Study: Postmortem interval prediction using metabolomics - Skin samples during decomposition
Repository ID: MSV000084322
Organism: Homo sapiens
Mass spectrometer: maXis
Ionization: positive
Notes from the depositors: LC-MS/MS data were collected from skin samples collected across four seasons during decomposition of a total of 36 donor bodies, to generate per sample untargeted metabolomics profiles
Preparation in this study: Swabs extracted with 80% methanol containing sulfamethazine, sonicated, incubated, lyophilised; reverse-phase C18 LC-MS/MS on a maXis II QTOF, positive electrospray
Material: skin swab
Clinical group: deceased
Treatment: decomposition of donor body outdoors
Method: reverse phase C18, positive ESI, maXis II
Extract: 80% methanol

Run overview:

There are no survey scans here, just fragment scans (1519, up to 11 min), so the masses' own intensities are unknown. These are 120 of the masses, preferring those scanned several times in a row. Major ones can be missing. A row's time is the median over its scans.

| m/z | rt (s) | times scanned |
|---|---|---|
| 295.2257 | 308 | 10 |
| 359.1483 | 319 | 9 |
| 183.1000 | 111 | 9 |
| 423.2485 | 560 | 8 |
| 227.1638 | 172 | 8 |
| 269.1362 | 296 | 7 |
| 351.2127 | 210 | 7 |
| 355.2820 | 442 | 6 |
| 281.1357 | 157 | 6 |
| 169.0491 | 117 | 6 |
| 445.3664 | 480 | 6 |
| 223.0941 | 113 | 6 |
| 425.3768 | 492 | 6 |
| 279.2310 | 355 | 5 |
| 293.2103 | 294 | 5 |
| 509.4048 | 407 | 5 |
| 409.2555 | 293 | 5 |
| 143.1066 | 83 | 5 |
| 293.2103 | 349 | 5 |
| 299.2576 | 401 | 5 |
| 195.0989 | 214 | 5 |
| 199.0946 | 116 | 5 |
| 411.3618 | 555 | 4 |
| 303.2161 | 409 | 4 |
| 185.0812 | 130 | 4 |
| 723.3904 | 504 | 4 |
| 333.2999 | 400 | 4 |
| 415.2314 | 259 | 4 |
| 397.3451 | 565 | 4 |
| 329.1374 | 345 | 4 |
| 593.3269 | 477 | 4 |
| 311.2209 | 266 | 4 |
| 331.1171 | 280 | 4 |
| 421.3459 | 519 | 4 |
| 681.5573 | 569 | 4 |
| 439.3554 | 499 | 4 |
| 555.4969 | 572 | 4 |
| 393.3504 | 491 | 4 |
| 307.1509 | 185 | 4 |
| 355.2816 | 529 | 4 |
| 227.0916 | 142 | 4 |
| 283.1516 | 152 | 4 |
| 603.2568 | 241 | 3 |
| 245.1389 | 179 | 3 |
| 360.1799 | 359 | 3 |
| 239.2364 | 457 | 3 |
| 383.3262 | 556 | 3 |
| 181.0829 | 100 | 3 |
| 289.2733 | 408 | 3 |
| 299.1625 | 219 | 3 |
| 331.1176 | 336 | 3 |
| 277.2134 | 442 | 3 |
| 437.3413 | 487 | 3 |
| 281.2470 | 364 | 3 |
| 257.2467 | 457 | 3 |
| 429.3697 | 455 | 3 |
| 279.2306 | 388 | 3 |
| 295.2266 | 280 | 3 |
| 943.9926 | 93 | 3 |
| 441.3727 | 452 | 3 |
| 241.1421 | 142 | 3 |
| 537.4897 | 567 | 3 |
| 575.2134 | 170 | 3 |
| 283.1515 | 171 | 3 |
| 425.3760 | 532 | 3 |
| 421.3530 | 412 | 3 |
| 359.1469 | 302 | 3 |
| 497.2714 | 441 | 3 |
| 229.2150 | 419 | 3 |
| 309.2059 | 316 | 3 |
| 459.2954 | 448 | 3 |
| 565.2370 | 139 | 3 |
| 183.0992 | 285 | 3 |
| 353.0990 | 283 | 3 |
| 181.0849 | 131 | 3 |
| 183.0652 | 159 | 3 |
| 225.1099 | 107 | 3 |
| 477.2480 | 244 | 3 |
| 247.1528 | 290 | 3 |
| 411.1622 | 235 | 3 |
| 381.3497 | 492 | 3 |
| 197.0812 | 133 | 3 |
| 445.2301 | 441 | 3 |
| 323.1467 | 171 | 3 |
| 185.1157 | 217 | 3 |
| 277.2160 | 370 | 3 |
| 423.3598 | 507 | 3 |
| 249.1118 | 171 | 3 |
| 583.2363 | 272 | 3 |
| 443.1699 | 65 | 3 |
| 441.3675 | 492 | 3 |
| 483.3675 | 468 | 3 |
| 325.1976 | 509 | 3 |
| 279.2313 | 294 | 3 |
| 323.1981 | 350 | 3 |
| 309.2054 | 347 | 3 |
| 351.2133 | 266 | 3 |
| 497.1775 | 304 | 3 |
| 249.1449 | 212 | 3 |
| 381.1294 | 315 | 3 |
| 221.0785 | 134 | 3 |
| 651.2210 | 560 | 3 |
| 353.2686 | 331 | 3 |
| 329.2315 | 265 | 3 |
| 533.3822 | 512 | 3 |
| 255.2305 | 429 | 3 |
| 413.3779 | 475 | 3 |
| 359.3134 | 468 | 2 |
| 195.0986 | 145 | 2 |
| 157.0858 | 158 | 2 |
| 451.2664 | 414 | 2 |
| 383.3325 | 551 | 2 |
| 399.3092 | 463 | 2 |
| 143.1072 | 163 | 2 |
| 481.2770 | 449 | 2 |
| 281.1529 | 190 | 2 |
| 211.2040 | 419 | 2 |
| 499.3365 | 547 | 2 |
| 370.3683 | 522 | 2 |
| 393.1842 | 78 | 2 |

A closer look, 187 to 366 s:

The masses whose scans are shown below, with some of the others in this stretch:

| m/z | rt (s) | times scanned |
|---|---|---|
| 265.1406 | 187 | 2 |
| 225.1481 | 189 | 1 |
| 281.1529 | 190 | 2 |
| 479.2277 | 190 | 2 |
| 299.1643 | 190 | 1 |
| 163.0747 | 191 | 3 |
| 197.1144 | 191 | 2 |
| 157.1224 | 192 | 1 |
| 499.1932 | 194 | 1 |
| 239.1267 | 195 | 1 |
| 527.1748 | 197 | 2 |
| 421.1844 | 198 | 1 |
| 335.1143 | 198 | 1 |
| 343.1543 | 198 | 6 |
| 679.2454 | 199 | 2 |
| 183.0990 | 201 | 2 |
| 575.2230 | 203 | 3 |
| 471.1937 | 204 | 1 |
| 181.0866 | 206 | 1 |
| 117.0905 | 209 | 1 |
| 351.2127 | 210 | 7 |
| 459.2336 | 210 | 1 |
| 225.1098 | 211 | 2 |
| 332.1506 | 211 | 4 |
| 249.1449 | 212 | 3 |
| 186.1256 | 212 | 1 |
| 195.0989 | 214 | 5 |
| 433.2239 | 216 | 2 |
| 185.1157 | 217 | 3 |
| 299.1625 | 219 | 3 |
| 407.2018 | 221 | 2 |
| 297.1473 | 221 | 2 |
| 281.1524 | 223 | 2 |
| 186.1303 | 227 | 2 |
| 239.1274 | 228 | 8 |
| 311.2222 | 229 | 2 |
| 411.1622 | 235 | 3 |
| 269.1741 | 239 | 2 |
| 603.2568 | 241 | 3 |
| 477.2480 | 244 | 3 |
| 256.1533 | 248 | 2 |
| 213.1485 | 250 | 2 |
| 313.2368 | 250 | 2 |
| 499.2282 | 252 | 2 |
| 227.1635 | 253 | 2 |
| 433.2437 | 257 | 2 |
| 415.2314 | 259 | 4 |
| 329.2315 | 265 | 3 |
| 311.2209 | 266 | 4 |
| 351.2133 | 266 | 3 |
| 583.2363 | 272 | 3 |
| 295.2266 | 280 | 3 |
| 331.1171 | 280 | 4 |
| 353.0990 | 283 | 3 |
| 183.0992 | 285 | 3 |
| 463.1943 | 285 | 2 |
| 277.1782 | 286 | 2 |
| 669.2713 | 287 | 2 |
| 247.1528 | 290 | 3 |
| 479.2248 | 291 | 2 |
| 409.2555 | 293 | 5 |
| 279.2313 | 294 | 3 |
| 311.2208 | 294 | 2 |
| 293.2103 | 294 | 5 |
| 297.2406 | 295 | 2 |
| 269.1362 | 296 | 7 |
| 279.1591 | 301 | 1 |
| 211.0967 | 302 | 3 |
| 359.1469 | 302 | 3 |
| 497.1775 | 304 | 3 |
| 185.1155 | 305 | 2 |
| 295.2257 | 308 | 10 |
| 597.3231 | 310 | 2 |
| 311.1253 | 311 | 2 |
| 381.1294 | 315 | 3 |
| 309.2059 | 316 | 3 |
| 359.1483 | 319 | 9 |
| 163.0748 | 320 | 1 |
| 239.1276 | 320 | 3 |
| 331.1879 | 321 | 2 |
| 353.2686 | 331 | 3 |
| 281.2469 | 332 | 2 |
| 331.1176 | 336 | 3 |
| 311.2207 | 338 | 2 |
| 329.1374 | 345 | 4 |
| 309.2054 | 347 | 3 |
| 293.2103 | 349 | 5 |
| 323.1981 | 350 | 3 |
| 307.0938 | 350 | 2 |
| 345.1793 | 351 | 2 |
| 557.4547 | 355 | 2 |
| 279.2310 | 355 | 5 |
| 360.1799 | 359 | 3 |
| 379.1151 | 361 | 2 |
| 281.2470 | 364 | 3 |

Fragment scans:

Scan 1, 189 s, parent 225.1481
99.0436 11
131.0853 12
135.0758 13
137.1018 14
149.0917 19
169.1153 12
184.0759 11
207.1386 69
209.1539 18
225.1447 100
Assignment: Mass differences fit H2O to 207.1386. Formula candidates: C13H21O3+ 0.92. If right, neutral C13H20O3, [M+H]+. If C13H21O3+: fragment formulas: 207.1386 C13H19O2+, 131.0853 C10H11+, 99.0436 C5H7O2+.

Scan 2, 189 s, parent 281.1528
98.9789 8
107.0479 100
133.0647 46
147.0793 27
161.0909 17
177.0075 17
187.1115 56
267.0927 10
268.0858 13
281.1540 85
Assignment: Tentative composition C19H21O2+. Confidence 0.84.
Peak assignments:
  281.1540 precursor
  187.1115 C13H15O+ (C6H6O lost)
  147.0793 C10H11O+
  133.0647 C9H9O+
  107.0479 C7H7O+

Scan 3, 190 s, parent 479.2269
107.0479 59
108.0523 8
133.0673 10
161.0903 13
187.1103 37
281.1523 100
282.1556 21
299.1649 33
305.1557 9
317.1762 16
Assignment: Tentatively OCC1OC(OC(CCc2ccc(O)cc2)CC(O)CCc2ccc(O)cc2)C(O)C(O)C1O or a related isomer (C25H34O9, [M+H]+). Confidence 0.51.
Chance of each structure for C25H34O9 [M+H]+:
  OCC1OC(OC(CCc2ccc(O)cc2)CC(O)CCc2ccc(O)cc2)C(O)C(O)C1O, p=32%
  OCC1OC(OC(CCc2ccc(O)cc2)C(O)CCCc2ccc(O)cc2)C(O)C(O)C1O, p=4%
  none of these, p=64%
Peak assignments:
  317.1762 C19H25O4+
  299.1649 C19H23O3+
  281.1523 C19H21O2+
  187.1103 C13H15O+
  107.0479 C7H7O+

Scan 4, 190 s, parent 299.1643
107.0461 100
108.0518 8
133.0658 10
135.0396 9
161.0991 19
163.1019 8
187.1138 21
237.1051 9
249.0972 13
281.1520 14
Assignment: Ion formula C19H23O3+; adduct and structure open. Some main peaks are unassigned, so the spectrum may be mixed.

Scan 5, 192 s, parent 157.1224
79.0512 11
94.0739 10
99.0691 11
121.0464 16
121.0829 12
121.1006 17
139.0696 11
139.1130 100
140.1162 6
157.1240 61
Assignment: C9H17O2+; most likely C9H16O2 as [M+H]+. No structure assigned. Confidence 0.89.
Peak assignments:
  157.1240 precursor
  139.1130 C9H15O+ (H2O lost)
  121.1006 C9H13+ (2 H2O lost)

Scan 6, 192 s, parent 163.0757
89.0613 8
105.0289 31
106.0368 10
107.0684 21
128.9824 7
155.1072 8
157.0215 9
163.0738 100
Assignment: Ion formula C10H11O2+; adduct and structure open. This scan alone may not settle the call.

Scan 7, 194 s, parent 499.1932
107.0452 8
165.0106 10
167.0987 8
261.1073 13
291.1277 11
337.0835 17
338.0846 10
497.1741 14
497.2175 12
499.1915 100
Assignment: Tentative composition C25H32NaO9+. Another ion of the same compound would help confirm this.

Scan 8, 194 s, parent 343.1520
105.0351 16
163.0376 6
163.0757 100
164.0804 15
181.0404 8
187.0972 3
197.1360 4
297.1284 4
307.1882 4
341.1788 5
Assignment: Tentatively Di(propylene glycol) dibenzoate, CC(COCC(C)OC(=O)c1ccccc1)OC(=O)c1ccccc1 (C20H22O5, [M+H]+). Confidence 0.54.
Chance of each structure for C20H22O5 [M+H]+:
  Di(propylene glycol) dibenzoate, CC(COCC(C)OC(=O)c1ccccc1)OC(=O)c1ccccc1, p=54%
  2-(2-benzoyloxypropoxy)propyl benzoate, CC(COC(=O)c1ccccc1)OCC(C)OC(=O)c1ccccc1, p=5%
  none of these, p=41%
Peak assignments:
  163.0757 C10H11O2+
  163.0376 C9H7O3+
  105.0351 C7H5O+

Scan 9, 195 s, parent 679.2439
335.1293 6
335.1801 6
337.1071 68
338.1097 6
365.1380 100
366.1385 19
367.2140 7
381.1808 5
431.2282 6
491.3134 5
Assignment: Tentative composition C35H35N8O5S+. Confidence 0.57.
Chance of each structure for C35H34N8O5S [M+H]+:
  [C-]#[N+]C(=Cc1cc2c(s1)-c1ccc(N(C)CCOC(=O)NCc3ccc(COc4nc(N)nc5nc[nH]c45)cc3)cc1C2(C)C)C(=O)OC, p=29%
  COC(=O)C(C#N)=Cc1cc2c(s1)-c1ccc(N(C)CCOC(=O)NCc3ccc(COc4nc(N)nc5nc[nH]c45)cc3)cc1C2(C)C, p=11%
  none of these, p=60%

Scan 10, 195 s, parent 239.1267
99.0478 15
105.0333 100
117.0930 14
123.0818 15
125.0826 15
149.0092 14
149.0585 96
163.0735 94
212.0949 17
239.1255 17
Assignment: Ion formula C13H19O4+; adduct and structure open. This scan alone may not settle the call. Some main peaks are unassigned, so the spectrum may be mixed.

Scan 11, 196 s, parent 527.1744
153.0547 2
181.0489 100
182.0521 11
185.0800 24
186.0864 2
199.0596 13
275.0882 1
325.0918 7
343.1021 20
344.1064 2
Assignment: Tentatively COc1cc(C(=O)OCC2OC(Oc3cc(OC)c(OC)c(OC)c3)C(O)C(O)C2O)cc(OC)c1O or a related isomer (C24H30O13, [M+H]+). Confidence 0.53. Likely class: Tannins.
Chance of each structure for C24H30O13 [M+H]+:
  COc1cc(C(=O)OCC2OC(Oc3cc(OC)c(OC)c(OC)c3)C(O)C(O)C2O)cc(OC)c1O, p=12%
  COc1cc(OC)c(OC2OC(COC(=O)c3cc(OC)c(O)c(OC)c3)C(O)C(O)C2O)c(OC)c1 (in silico), p=4%
  none of these, p=84%
Peak assignments:
  343.1021 C15H19O9+
  325.0918 C15H17O8+
  199.0596 C9H11O5+
  185.0800 C9H13O4+
  181.0489 C9H9O4+

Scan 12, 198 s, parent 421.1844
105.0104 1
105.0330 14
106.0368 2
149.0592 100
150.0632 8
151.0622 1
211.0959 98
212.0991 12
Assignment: Ion formula C22H29O8+; adduct and structure open. Confidence 1.00. Likely class: Benzene and substituted derivatives.
Peak assignments:
  211.0959 C11H15O4+
  149.0592 C9H9O2+
  105.0330 C7H5O+

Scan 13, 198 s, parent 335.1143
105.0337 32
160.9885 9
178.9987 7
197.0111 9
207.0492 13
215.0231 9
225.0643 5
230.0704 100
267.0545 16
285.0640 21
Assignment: Reads as metal adduct ion. Confidence 0.66.

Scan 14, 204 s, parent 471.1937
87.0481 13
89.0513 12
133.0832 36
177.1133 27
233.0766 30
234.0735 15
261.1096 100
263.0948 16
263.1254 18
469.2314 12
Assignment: C24H32NaO8+; most likely C24H32O8 as [M+Na]+. No structure assigned. This scan alone may not settle the call. Confidence 0.73.
Peak assignments:
  233.0766 C11H14NaO4+
  177.1133 C8H17O4+

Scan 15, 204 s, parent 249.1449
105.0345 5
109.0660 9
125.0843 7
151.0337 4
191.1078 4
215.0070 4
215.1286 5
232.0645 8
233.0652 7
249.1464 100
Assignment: Tentative composition C15H21O3+. This scan alone may not settle the call.

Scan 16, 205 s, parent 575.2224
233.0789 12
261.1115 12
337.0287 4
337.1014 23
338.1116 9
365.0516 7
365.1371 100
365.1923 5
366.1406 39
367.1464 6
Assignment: C31H36NaO9+; most likely C31H36O9 as [M+Na]+. No structure assigned. This scan alone may not settle the call. Confidence 0.74.
Peak assignments:
  337.1014 C18H18NaO5+
  337.0287 C16H10NaO7+

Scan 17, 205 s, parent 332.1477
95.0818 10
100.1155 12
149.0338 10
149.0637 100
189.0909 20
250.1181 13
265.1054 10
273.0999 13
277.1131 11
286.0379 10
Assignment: Tentative composition C18H22NO5+. Some main peaks are unassigned, so the spectrum may be mixed.

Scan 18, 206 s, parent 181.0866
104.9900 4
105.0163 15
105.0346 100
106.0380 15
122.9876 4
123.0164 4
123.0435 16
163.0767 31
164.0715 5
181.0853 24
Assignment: C10H13O3+; most likely C10H12O3 as [M+H]+. No structure assigned. This scan alone may not settle the call. Confidence 0.91.
Chance of each structure for C10H12O3 [M+H]+:
  3-hydroxypropyl benzoate, O=C(OCCCO)c1ccccc1, p=38%
  2-hydroxypropyl benzoate, CC(O)COC(=O)c1ccccc1, p=11%
  2-phenyl-1,3-dioxan-2-ol, OC1(c2ccccc2)OCCCO1, p=5%
  none of these, p=46%
Peak assignments:
  181.0853 precursor
  163.0767 C10H11O2+ (H2O lost)
  123.0435 C7H7O2+ (C3H6O lost)
  105.0346 C7H5O+ (C3H8O2 lost)

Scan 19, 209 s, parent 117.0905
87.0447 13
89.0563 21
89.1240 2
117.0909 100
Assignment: C6H13O2+; most likely C6H12O2 as [M+H]+. No structure assigned.

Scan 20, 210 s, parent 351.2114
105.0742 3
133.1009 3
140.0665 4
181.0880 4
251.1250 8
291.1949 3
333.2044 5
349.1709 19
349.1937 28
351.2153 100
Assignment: Tentative composition C18H32NaO5+. Another ion of the same compound would help confirm this.

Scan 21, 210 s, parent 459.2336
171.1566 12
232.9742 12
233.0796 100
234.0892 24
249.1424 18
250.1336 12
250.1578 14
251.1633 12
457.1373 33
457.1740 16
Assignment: Tentative composition C26H35O7+. This scan alone may not settle the call. Confidence 0.79.
Peak assignments:
  251.1633 C15H23O3+
  233.0796 C13H13O4+

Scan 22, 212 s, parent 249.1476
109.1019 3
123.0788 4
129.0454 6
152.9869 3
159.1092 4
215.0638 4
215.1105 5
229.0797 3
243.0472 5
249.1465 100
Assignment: Tentative composition C15H21O3+. This scan alone may not settle the call.

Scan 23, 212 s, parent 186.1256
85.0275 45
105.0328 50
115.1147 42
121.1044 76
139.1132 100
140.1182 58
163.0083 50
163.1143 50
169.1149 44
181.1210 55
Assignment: Fragments with one fitting formula: 139.1132 C9H15O+.

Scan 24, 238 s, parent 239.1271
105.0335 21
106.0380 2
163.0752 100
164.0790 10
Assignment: C13H19O4+; most likely C13H18O4 as [M+H]+. No structure assigned. Confidence 1.00.
Peak assignments:
  163.0752 C10H11O2+ (C3H8O2 lost)
  105.0335 C7H5O+

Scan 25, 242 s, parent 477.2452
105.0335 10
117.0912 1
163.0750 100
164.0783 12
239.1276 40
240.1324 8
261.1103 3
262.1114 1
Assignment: Ion formula C26H37O8+; adduct and structure open. Confidence 0.99. Likely class: Benzene and substituted derivatives.
Peak assignments:
  239.1276 C13H19O4+
  163.0750 C10H11O2+
  105.0335 C7H5O+

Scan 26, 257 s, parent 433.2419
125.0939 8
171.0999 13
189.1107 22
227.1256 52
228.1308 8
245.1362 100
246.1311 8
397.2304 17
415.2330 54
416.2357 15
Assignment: Tentative composition C21H37O9+.
Peak assignments:
  415.2330 C21H35O8+ (H2O lost)
  245.1362 C12H21O5+
  227.1256 C12H19O4+
  189.1107 C9H17O4+
  171.0999 C9H15O3+

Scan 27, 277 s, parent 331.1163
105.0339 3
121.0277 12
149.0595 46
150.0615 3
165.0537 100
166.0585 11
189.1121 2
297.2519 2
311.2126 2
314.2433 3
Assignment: C18H19O6+; most likely C18H18O6 as [M+H]+. No structure assigned. Confidence 0.94.
Chance of each structure for C18H18O6 [M+H]+:
  O=C(OCCOCCOC(=O)c1ccc(O)cc1)c1ccccc1 (in silico), p=15%
  O=C(OCCOCCOC(=O)c1ccccc1O)c1ccccc1 (in silico), p=3%
  none of these, p=82%
Peak assignments:
  165.0537 C9H9O3+
  149.0595 C9H9O2+
  121.0277 C7H5O2+

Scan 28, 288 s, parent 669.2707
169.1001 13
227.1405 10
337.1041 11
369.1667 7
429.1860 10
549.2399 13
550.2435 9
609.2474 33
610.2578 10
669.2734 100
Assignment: Level 4: C33H45BrN6O4 | [M+H]+.
Peak assignments:
  669.2734 precursor
  609.2474 C32H42BrN4O3+ (CH4N2O lost)
  227.1405 C11H19N2O3+
  169.1001 C13H13+

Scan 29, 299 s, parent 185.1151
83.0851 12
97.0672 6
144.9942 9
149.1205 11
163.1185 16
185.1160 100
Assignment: Tentative composition C10H17O3+. This scan alone may not settle the call.

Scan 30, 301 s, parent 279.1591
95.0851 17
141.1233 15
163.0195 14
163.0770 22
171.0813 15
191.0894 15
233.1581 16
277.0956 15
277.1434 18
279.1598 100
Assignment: Tentative composition C16H23O4+.

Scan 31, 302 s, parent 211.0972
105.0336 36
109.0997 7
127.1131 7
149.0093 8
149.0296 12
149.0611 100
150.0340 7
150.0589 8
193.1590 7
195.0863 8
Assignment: Likely 2-(2-Hydroxyethoxy)ethyl benzoate, O=C(OCCOCCO)c1ccccc1 (C11H14O4, [M+H]+). This scan alone may not settle the call. Confidence 0.71.
Chance of each structure for C11H14O4 [M+H]+:
  2-(2-Hydroxyethoxy)ethyl benzoate, O=C(OCCOCCO)c1ccccc1, p=71%
  none of these, p=29%
Peak assignments:
  149.0611 C9H9O2+ (*CCOC(=O)c1ccccc1)
  127.1131 C8H15O+ (C3O3 lost)
  109.0997 C8H13+
  105.0336 C7H5O+ benzoyl

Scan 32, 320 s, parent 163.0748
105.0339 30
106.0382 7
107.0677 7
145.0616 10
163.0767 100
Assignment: Ion formula C10H11O2+; adduct and structure open. Possibly formed in the source. Confidence 1.00.
Peak assignments:
  163.0767 precursor
  105.0339 C7H5O+ (C3H6O lost)

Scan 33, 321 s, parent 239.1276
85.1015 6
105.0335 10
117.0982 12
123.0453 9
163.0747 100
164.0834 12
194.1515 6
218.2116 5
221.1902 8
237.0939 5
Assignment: C13H19O4+; most likely C13H18O4 as [M+H]+. No structure assigned. Confidence 0.93.
Peak assignments:
  163.0747 C10H11O2+ (C3H8O2 lost)
  123.0453 C7H7O2+
  105.0335 C7H5O+
  85.1015 C6H13+

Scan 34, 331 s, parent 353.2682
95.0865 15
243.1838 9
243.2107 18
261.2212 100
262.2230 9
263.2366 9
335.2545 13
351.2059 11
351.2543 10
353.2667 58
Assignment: C21H37O4+; most likely C21H36O4 as [M+H]+. No structure assigned. Confidence 0.85. Likely class: Fatty Acyls.
Peak assignments:
  353.2667 precursor
  335.2545 C21H35O3+ (H2O lost)
  263.2366 C18H31O+ (C3H6O3 lost)
  261.2212 C18H29O+ (C3H8O3 lost)
  243.2107 C18H27+
  95.0865 C7H11+

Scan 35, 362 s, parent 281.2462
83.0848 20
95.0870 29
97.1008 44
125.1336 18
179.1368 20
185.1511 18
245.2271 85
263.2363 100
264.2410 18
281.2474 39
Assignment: Ion formula C18H33O2+; adduct and structure open. Confidence 1.00.
Peak assignments:
  281.2474 precursor
  263.2363 C18H31O+ (H2O lost)
  245.2271 C18H29+ (2 H2O lost)
  125.1336 C9H17+
  97.1008 C7H13+
  95.0870 C7H11+
  83.0848 C6H11+

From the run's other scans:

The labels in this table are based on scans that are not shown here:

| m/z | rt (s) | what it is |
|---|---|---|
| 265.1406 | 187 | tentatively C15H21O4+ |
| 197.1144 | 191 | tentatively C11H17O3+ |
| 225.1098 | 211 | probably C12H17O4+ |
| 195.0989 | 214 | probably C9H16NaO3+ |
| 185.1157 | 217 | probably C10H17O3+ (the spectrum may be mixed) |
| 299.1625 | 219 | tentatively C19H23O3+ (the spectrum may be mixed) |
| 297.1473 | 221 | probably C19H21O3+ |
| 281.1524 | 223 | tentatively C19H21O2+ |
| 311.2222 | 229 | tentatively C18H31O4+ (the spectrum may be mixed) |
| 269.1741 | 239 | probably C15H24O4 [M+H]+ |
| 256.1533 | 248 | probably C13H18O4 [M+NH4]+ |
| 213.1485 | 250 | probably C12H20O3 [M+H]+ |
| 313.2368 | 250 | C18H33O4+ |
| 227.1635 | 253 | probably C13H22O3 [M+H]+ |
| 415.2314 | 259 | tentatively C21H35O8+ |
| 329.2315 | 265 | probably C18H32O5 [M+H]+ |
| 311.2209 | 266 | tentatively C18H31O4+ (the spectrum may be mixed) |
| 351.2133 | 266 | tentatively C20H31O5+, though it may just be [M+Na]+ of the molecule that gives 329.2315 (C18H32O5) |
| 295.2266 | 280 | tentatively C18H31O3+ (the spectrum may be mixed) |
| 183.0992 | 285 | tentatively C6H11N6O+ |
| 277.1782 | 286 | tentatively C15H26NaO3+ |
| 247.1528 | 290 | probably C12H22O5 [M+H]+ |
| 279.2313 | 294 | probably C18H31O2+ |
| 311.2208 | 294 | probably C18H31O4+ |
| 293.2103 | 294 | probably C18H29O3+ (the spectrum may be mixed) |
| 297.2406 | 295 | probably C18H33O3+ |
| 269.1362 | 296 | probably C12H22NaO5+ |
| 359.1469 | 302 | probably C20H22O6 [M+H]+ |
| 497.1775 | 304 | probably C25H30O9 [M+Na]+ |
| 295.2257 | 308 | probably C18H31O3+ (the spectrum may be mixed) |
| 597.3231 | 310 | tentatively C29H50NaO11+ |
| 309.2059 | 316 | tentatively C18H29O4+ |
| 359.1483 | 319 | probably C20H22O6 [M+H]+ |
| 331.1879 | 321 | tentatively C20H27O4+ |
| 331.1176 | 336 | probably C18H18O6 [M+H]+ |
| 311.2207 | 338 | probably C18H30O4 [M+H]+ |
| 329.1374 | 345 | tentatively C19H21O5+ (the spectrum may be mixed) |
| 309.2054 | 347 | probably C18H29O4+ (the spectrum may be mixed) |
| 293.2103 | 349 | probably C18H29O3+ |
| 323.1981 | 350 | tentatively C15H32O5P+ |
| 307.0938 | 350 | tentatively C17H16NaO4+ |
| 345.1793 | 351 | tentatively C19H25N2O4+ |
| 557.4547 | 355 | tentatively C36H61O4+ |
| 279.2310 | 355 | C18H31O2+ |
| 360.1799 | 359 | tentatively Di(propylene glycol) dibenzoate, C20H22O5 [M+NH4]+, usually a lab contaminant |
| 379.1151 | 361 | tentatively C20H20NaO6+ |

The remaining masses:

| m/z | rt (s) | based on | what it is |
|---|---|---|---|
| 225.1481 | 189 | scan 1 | not assigned |
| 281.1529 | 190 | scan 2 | tentatively C19H21O2+ |
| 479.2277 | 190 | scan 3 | tentatively OCC1OC(OC(CCc2ccc(O)cc2)CC(O)CCc2ccc(O)cc2)C(O)C(O)C1O or an isomer, C25H34O9 [M+H]+ |
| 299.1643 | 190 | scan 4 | probably C19H23O3+ (the spectrum may be mixed) |
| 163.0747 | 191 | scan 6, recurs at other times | probably C10H11O2+ (perhaps background, or a peak's tail) |
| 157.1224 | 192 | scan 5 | probably C9H16O2 [M+H]+ |
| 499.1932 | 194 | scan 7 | tentatively C25H32NaO9+ |
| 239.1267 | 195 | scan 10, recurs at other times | probably C13H19O4+ (the spectrum may be mixed) (perhaps background, or a peak's tail) |
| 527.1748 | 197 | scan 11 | tentatively COc1cc(C(=O)OCC2OC(Oc3cc(OC)c(OC)c(OC)c3)C(O)C(O)C2O)cc(OC)c1O or an isomer, C24H30O13 [M+H]+ |
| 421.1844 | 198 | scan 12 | C22H29O8+ |
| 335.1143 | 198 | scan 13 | probably a metal adduct ion |
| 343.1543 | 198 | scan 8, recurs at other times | tentatively Di(propylene glycol) dibenzoate, C20H22O5 [M+H]+, usually a lab contaminant (perhaps background, or a peak's tail) |
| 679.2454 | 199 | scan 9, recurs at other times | tentatively C35H35N8O5S+ (perhaps background, or a peak's tail) |
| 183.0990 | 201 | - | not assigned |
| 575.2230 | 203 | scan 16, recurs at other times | probably C31H36O9 [M+Na]+ (perhaps background, or a peak's tail) |
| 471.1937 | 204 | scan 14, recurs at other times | probably C24H32O8 [M+Na]+ (perhaps background, or a peak's tail) |
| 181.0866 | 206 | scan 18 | probably C10H12O3 [M+H]+ |
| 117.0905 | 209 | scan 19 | probably C6H12O2 [M+H]+ |
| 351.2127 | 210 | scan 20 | tentatively C18H32NaO5+ |
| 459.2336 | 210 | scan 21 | tentatively C26H35O7+ |
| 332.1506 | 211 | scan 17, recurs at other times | tentatively C18H22NO5+ (the spectrum may be mixed) (perhaps background, or a peak's tail) |
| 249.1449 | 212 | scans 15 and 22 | tentatively C15H21O3+ |
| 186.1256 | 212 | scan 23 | not assigned |
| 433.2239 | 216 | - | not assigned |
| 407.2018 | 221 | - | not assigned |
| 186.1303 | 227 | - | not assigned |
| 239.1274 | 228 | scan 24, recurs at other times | probably C13H18O4 [M+H]+ (perhaps background, or a peak's tail) |
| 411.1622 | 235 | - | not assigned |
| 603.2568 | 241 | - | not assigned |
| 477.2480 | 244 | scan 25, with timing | probably [2M+H]+ of the molecule that gives 256.1533 (C13H18O4) |
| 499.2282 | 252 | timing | probably [2M+Na]+ of the molecule that gives 256.1533 (C13H18O4) |
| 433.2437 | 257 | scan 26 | tentatively C21H37O9+ |
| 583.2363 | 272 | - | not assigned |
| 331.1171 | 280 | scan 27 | probably C18H18O6 [M+H]+ |
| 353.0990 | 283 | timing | probably [M+Na]+ of the molecule that gives 331.1171 (C18H18O6) |
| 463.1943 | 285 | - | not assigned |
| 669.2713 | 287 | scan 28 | probably C33H45BrN6O4 [M+H]+ |
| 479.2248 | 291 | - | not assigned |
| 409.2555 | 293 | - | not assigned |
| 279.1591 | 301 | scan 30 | tentatively C16H23O4+ |
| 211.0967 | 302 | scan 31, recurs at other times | likely 2-(2-Hydroxyethoxy)ethyl benzoate, C11H14O4 [M+H]+, usually a lab contaminant (perhaps background, or a peak's tail) |
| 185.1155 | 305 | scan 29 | tentatively C10H17O3+ |
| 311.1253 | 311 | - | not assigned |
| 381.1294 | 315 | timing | probably [M+Na]+ of the molecule that gives 359.1483 (C20H22O6) |
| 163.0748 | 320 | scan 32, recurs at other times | C10H11O2+ (perhaps background, or a peak's tail) |
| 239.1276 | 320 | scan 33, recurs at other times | probably C13H18O4 [M+H]+ (perhaps background, or a peak's tail) |
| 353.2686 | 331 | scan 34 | probably C21H36O4 [M+H]+ |
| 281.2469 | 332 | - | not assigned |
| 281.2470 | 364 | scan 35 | C18H33O2+ |

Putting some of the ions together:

- At 248 s, 3 masses probably come from one molecule, C13H18O4: 256.1533 [M+NH4]+, 477.2480 [2M+H]+ and 499.2282 [2M+Na]+.
- At 280 s, 2 masses probably come from one molecule, C18H18O6: 331.1171 [M+H]+ and 353.0990 [M+Na]+.
- At 319 s, 2 masses probably come from one molecule, C20H22O6: 359.1483 [M+H]+ and 381.1294 [M+Na]+.